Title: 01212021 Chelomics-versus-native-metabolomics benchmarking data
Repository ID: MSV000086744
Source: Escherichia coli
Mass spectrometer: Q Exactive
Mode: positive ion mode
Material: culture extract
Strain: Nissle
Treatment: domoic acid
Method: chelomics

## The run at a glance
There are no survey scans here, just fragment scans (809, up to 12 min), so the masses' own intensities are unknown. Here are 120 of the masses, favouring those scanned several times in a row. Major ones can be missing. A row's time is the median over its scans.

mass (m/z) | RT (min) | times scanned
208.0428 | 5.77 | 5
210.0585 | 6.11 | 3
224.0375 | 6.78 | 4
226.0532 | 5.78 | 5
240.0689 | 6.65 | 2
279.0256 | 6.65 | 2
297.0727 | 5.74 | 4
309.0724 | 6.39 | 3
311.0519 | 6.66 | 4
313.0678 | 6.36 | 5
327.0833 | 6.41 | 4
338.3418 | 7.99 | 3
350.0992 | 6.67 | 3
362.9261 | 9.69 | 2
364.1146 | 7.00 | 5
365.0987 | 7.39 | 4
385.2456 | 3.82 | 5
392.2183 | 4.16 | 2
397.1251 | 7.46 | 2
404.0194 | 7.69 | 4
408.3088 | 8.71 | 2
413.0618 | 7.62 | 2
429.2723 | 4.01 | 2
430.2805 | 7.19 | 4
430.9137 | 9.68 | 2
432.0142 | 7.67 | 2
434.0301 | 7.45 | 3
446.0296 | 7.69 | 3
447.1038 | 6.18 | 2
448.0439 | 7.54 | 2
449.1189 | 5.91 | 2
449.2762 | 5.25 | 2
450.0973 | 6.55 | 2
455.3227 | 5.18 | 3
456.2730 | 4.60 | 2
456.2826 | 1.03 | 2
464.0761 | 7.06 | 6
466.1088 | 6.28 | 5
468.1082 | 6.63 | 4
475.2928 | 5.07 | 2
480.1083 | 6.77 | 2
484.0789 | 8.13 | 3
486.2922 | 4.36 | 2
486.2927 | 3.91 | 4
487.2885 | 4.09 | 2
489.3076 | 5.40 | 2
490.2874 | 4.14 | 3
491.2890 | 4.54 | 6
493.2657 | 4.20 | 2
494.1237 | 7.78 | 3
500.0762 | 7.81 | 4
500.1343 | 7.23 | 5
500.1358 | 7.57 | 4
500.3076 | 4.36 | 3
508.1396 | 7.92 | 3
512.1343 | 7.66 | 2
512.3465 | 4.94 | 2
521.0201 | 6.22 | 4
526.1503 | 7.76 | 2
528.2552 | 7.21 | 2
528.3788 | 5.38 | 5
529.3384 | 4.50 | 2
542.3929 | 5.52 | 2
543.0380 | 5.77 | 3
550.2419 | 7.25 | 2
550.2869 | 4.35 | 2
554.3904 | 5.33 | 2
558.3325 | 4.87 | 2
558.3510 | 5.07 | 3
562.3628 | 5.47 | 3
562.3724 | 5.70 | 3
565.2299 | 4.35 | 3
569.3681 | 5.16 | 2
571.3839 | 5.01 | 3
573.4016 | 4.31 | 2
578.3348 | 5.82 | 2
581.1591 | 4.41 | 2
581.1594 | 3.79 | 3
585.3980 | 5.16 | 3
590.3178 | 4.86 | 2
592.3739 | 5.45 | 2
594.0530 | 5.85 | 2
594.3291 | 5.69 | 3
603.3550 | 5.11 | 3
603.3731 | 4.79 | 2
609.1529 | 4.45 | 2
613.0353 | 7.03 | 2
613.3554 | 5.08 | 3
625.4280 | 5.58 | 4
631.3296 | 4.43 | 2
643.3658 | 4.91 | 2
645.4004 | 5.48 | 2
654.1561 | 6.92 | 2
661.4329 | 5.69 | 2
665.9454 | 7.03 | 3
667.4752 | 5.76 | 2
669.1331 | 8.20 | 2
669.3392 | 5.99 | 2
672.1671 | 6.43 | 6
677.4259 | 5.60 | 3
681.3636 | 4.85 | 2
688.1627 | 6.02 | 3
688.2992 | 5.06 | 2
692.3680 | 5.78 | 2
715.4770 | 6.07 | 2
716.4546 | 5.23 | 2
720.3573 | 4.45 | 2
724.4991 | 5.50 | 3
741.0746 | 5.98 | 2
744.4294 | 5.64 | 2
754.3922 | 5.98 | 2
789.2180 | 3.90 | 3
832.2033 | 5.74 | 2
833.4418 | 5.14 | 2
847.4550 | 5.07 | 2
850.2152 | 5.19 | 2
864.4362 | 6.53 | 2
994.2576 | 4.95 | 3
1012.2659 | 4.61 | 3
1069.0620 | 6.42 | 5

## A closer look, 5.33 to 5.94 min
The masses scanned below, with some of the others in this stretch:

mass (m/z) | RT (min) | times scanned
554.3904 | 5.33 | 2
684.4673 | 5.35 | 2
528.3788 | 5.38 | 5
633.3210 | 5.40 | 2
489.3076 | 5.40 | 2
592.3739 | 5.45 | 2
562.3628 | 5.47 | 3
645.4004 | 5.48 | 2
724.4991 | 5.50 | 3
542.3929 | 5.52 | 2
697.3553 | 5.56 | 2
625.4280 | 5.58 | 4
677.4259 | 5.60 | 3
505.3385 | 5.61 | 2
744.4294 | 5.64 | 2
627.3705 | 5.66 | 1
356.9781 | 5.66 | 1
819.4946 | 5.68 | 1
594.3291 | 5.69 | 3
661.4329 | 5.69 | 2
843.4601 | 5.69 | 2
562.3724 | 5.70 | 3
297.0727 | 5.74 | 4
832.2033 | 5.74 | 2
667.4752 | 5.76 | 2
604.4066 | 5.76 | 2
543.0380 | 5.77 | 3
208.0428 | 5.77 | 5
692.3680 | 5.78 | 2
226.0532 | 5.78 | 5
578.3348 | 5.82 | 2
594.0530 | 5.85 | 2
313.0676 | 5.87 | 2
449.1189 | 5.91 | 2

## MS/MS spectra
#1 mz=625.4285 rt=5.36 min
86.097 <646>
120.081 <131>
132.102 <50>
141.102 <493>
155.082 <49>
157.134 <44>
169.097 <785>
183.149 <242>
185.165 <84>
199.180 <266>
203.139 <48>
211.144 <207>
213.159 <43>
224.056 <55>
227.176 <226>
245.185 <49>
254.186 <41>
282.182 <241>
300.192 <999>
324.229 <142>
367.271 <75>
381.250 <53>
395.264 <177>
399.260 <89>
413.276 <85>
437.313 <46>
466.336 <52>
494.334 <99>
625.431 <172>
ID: Likely formula C31H56N6O7 ([M+H]+, ion C31H57N6O7+). Confidence 0.91.
Peaks: m/z 625.431 C31H57N6O7+ (precursor); m/z 494.334 C25H44N5O5+; m/z 437.313 C23H41N4O4+; m/z 413.276 C20H37N4O5+; m/z 399.260 C19H35N4O5+; m/z 381.250 C19H33N4O4+; m/z 324.229 C17H30N3O3+; m/z 300.192 C14H26N3O4+; m/z 282.182 C14H24N3O3+; m/z 254.186 C13H24N3O2+; m/z 227.176 C12H23N2O2+; m/z 224.056 C10H10NO5+; m/z 213.159 C11H21N2O2+; m/z 211.144 C11H19N2O2+; m/z 203.139 C9H19N2O3+; m/z 199.180 C11H23N2O+; m/z 185.165 C10H21N2O+; m/z 183.149 C10H19N2O+; m/z 169.097 C8H13N2O2+; m/z 157.134 C8H17N2O+; m/z 155.082 C7H11N2O2+; m/z 141.102 C7H13N2O+; m/z 132.102 C6H14NO2+; m/z 120.081 C8H10N+; m/z 86.097 C5H12N+

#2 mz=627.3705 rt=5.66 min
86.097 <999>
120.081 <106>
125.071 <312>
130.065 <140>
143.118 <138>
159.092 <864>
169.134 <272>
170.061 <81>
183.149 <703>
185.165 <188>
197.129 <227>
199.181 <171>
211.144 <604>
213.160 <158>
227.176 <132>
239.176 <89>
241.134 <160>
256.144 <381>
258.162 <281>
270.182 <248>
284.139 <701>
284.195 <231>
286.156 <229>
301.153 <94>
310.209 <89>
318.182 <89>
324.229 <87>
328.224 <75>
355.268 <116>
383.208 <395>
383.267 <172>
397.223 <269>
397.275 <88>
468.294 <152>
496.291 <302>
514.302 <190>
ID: Low-mass fragments fit 159.092 C10H11N2+, 130.065 C9H8N+, 125.071 C6H9N2O+, 120.081 C8H10N+, 86.097 C5H12N+.

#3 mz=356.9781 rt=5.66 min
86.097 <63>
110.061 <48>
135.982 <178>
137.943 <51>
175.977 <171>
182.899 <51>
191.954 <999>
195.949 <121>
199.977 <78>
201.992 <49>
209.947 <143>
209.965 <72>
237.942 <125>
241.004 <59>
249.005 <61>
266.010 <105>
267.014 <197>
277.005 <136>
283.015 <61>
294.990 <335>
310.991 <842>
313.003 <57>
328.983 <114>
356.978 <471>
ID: Losses from the precursor: CO to 328.983. Low-mass fragments fit 86.097 C5H12N+.

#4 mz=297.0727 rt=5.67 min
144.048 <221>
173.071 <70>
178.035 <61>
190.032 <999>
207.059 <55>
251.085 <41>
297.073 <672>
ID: [M+H]+ of C13H16N2O2S2, probably OCC1CSC(C2CSC(c3ccccc3O)=N2)N1. Confidence 0.78.
Peaks: m/z 297.073 C13H17N2O2S2+ (precursor); m/z 251.085 C12H15N2O2S+ (CH2S lost); m/z 207.059 C10H11N2OS+ (C3H6OS lost); m/z 190.032 C10H8NOS+; m/z 178.035 C6H12NOS2+; m/z 173.071 C10H9N2O+; m/z 144.048 C6H10NOS+
Ranked candidates for C13H16N2O2S2 [M+H]+: OCC1CSC(C2CSC(c3ccccc3O)=N2)N1 0.78; something else 0.22

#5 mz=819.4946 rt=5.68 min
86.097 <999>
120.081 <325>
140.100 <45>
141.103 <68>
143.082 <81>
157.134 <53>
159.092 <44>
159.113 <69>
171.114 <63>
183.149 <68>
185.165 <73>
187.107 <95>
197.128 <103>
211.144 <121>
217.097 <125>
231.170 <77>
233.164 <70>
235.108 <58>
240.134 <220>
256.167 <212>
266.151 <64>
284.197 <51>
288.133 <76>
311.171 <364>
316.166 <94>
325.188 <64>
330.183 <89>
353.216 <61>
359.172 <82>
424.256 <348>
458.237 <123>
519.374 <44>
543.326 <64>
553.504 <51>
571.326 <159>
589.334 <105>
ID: Tentative composition C40H67N8O10+. Confidence 0.65.
Peaks: m/z 458.237 C18H32N7O7+; m/z 330.183 C18H24N3O3+; m/z 316.166 C17H22N3O3+; m/z 284.197 C14H26N3O3+; m/z 266.151 C13H20N3O3+; m/z 256.167 C12H22N3O3+; m/z 240.134 C11H18N3O3+; m/z 235.108 C12H15N2O3+; m/z 217.097 C12H13N2O2+; m/z 211.144 C11H19N2O2+; m/z 197.128 C10H17N2O2+; m/z 187.107 C8H15N2O3+; m/z 185.165 C10H21N2O+; m/z 183.149 C10H19N2O+; m/z 171.114 C8H15N2O2+; m/z 159.113 C7H15N2O2+; m/z 159.092 C10H11N2+; m/z 157.134 C8H17N2O+; m/z 143.082 C6H11N2O2+; m/z 141.103 C7H13N2O+; m/z 120.081 C8H10N+; m/z 86.097 C5H12N+

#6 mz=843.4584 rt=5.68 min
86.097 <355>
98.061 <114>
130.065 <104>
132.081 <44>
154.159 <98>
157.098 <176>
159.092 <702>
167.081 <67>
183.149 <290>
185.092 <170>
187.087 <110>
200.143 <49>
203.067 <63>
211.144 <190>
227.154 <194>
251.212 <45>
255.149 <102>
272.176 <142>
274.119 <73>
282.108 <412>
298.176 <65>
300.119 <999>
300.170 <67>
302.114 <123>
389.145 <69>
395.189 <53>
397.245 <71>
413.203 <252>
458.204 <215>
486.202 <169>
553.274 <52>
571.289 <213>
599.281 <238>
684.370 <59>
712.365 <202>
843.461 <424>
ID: Likely formula C41H62N8O11 ([M+H]+, ion C41H63N8O11+). Confidence 0.79.
Peaks: m/z 843.461 C41H63N8O11+ (precursor); m/z 712.365 C35H50N7O9+; m/z 553.274 C23H37N8O8+; m/z 486.202 C23H28N5O7+; m/z 302.114 C15H16N3O4+; m/z 300.170 C17H22N3O2+; m/z 300.119 C12H18N3O6+; m/z 298.176 C14H24N3O4+; m/z 282.108 C12H16N3O5+; m/z 274.119 C14H16N3O3+; m/z 272.176 C16H22N3O+; m/z 255.149 C16H19N2O+; m/z 251.212 C15H27N2O+; m/z 227.154 C15H19N2+; m/z 211.144 C11H19N2O2+; m/z 203.067 C7H11N2O5+; m/z 187.087 C11H11N2O+; m/z 185.092 C8H13N2O3+; m/z 183.149 C10H19N2O+; m/z 167.081 C8H11N2O2+; m/z 159.092 C10H11N2+; m/z 157.098 C7H13N2O2+; m/z 154.159 C10H20N+; m/z 132.081 C9H10N+; m/z 130.065 C9H8N+; m/z 98.061 C5H8NO+; m/z 86.097 C5H12N+

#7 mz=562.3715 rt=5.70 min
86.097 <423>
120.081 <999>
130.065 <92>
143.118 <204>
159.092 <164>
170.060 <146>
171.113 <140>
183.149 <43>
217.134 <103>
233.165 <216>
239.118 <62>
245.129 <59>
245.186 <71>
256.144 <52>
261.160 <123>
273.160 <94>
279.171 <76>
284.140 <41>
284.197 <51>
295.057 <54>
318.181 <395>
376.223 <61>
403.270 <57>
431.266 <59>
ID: Low-mass fragments fit 159.092 C10H11N2+, 130.065 C9H8N+, 120.081 C8H10N+, 86.097 C5H12N+.

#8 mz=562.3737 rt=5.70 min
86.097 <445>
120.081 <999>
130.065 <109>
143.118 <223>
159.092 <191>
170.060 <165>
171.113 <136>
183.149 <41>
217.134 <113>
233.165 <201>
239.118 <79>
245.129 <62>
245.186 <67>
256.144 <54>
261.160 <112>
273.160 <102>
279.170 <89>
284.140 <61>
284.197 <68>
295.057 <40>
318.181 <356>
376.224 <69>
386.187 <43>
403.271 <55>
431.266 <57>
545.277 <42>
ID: Low-mass fragments fit 159.092 C10H11N2+, 130.065 C9H8N+, 120.081 C8H10N+, 86.097 C5H12N+.

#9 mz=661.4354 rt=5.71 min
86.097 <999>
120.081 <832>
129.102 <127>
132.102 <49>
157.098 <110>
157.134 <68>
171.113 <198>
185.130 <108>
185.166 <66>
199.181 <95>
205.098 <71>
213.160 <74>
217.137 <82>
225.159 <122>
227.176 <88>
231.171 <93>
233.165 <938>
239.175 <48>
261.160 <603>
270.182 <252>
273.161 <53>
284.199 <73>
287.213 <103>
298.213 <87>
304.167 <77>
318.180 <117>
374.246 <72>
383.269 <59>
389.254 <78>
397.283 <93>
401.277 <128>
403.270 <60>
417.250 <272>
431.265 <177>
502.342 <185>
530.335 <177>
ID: Low-mass fragments fit 157.134 C8H17N2O+, 120.081 C8H10N+, 86.097 C5H12N+.

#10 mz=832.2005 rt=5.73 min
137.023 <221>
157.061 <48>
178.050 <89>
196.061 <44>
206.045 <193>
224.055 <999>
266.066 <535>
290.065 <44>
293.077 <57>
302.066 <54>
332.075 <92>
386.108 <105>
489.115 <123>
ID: Likely formula C36H37N3O20 ([M+H]+, ion C36H38N3O20+). Confidence 0.74.
Peaks: m/z 489.115 C22H21N2O11+; m/z 386.108 C16H20NO10+; m/z 302.066 C15H12NO6+; m/z 293.077 C13H13N2O6+; m/z 290.065 C14H12NO6+; m/z 266.066 C12H12NO6+; m/z 224.055 C10H10NO5+; m/z 206.045 C10H8NO4+; m/z 196.061 C9H10NO4+; m/z 178.050 C9H8NO3+; m/z 157.061 C6H9N2O3+; m/z 137.023 C7H5O3+
Ranked candidates for C36H37N3O20 [M+H]+: monoglucosyl-enterobactin, O=C(NC1COC(=O)C(NC(=O)c2cccc(O)c2O)COC(=O)C(NC(=O)c2cc(C3OC(CO)C(O)C(O)C3O)cc(O)c2O)COC1=O)c1cccc(O)c1O 0.10; something else 0.90

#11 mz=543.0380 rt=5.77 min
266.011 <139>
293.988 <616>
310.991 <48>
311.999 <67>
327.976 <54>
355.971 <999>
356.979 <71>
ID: Reads as inorganic or metal-containing ion. Confidence 0.80.

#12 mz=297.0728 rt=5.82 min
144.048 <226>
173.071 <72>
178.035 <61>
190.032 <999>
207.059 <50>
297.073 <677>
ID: [M+H]+ of C13H16N2O2S2, probably OCC1CSC(C2CSC(c3ccccc3O)=N2)N1. Confidence 0.78. Class: Phenols.
Peaks: m/z 297.073 C13H17N2O2S2+ (precursor); m/z 207.059 C10H11N2OS+ (C3H6OS lost); m/z 190.032 C10H8NOS+; m/z 178.035 C6H12NOS2+; m/z 173.071 C10H9N2O+; m/z 144.048 C6H10NOS+
Ranked candidates for C13H16N2O2S2 [M+H]+: OCC1CSC(C2CSC(c3ccccc3O)=N2)N1 0.78; something else 0.22

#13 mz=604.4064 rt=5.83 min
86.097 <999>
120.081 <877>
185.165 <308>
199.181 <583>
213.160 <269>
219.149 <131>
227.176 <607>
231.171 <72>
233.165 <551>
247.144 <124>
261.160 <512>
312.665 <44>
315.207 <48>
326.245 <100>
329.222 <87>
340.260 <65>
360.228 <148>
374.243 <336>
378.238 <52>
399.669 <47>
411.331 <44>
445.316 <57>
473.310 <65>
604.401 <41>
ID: [M+H]+ of C32H53N5O6; a weak lead is CC(C)CC(N)C(=O)NC(CC(C)C)C(=O)NC(C(=O)NC(CC(C)C)C(=O)NC(Cc1ccccc1)C(=O)O)C(C)C or something close to it. Confidence 0.52.
Peaks: m/z 604.401 C32H54N5O6+ (precursor); m/z 378.238 C20H32N3O4+; m/z 374.243 C21H32N3O3+; m/z 360.228 C20H30N3O3+; m/z 340.260 C18H34N3O3+; m/z 329.222 C20H29N2O2+; m/z 326.245 C17H32N3O3+; m/z 315.207 C19H27N2O2+; m/z 261.160 C15H21N2O2+; m/z 247.144 C14H19N2O2+; m/z 233.165 C14H21N2O+; m/z 231.171 C11H23N2O3+; m/z 227.176 C12H23N2O2+; m/z 219.149 C13H19N2O+; m/z 213.160 C11H21N2O2+; m/z 199.181 C11H23N2O+; m/z 185.165 C10H21N2O+; m/z 120.081 C8H10N+; m/z 86.097 C5H12N+

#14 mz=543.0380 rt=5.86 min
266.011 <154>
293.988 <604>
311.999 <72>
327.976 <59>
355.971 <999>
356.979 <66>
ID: Reads as inorganic or metal-containing ion. Confidence 0.80.

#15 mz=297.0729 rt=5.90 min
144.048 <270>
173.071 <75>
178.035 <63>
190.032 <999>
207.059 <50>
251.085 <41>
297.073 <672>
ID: [M+H]+ of C13H16N2O2S2, probably OCC1CSC(C2CSC(c3ccccc3O)=N2)N1. Confidence 0.78.
Peaks: m/z 297.073 C13H17N2O2S2+ (precursor); m/z 251.085 C12H15N2O2S+ (CH2S lost); m/z 207.059 C10H11N2OS+ (C3H6OS lost); m/z 190.032 C10H8NOS+; m/z 178.035 C6H12NOS2+; m/z 173.071 C10H9N2O+; m/z 144.048 C6H10NOS+
Ranked candidates for C13H16N2O2S2 [M+H]+: OCC1CSC(C2CSC(c3ccccc3O)=N2)N1 0.78; something else 0.22

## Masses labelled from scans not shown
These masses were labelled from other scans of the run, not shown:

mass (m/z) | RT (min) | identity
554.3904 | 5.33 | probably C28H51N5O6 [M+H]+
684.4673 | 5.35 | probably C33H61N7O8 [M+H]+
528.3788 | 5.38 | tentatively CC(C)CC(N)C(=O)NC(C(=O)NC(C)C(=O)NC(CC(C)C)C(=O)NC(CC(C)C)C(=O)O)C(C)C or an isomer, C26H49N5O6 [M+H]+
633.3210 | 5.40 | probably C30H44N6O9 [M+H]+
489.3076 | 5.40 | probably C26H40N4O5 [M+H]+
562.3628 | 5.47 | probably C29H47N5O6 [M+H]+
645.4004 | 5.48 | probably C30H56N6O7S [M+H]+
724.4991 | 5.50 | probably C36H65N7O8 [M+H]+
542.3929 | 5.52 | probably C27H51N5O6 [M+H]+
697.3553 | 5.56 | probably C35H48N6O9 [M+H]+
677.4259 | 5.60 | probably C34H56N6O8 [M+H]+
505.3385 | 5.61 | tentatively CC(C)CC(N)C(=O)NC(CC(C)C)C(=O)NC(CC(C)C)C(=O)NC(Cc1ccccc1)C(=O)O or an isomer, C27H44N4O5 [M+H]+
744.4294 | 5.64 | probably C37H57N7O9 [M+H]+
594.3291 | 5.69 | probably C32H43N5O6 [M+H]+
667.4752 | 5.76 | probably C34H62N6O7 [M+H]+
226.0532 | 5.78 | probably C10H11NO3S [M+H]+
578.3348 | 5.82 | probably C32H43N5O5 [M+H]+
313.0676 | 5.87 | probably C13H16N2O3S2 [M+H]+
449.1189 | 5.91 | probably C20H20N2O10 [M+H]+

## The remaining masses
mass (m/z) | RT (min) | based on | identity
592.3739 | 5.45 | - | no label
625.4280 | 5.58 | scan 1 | probably C31H56N6O7 [M+H]+
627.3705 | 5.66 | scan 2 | no label
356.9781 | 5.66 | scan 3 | no label
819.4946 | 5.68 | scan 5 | tentatively C40H67N8O10+
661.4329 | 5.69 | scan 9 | no label
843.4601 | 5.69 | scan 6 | probably C41H62N8O11 [M+H]+
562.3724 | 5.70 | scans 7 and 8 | no label
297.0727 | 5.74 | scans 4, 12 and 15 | likely OCC1CSC(C2CSC(c3ccccc3O)=N2)N1, C13H16N2O2S2 [M+H]+
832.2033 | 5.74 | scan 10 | probably C36H37N3O20 [M+H]+
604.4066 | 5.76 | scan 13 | tentatively CC(C)CC(N)C(=O)NC(CC(C)C)C(=O)NC(C(=O)NC(CC(C)C)C(=O)NC(Cc1ccccc1)C(=O)O)C(C)C or an isomer, C32H53N5O6 [M+H]+
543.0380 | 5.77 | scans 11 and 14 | probably an inorganic or metal-containing ion
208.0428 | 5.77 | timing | probably [M+H-H2O]+ of the molecule that gives 226.0532 (C10H11NO3S)
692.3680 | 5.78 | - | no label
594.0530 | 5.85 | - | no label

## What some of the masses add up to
- At 5.78 min, 2 masses probably come from one molecule, C10H11NO3S: 226.0532 [M+H]+ and 208.0428 [M+H-H2O]+.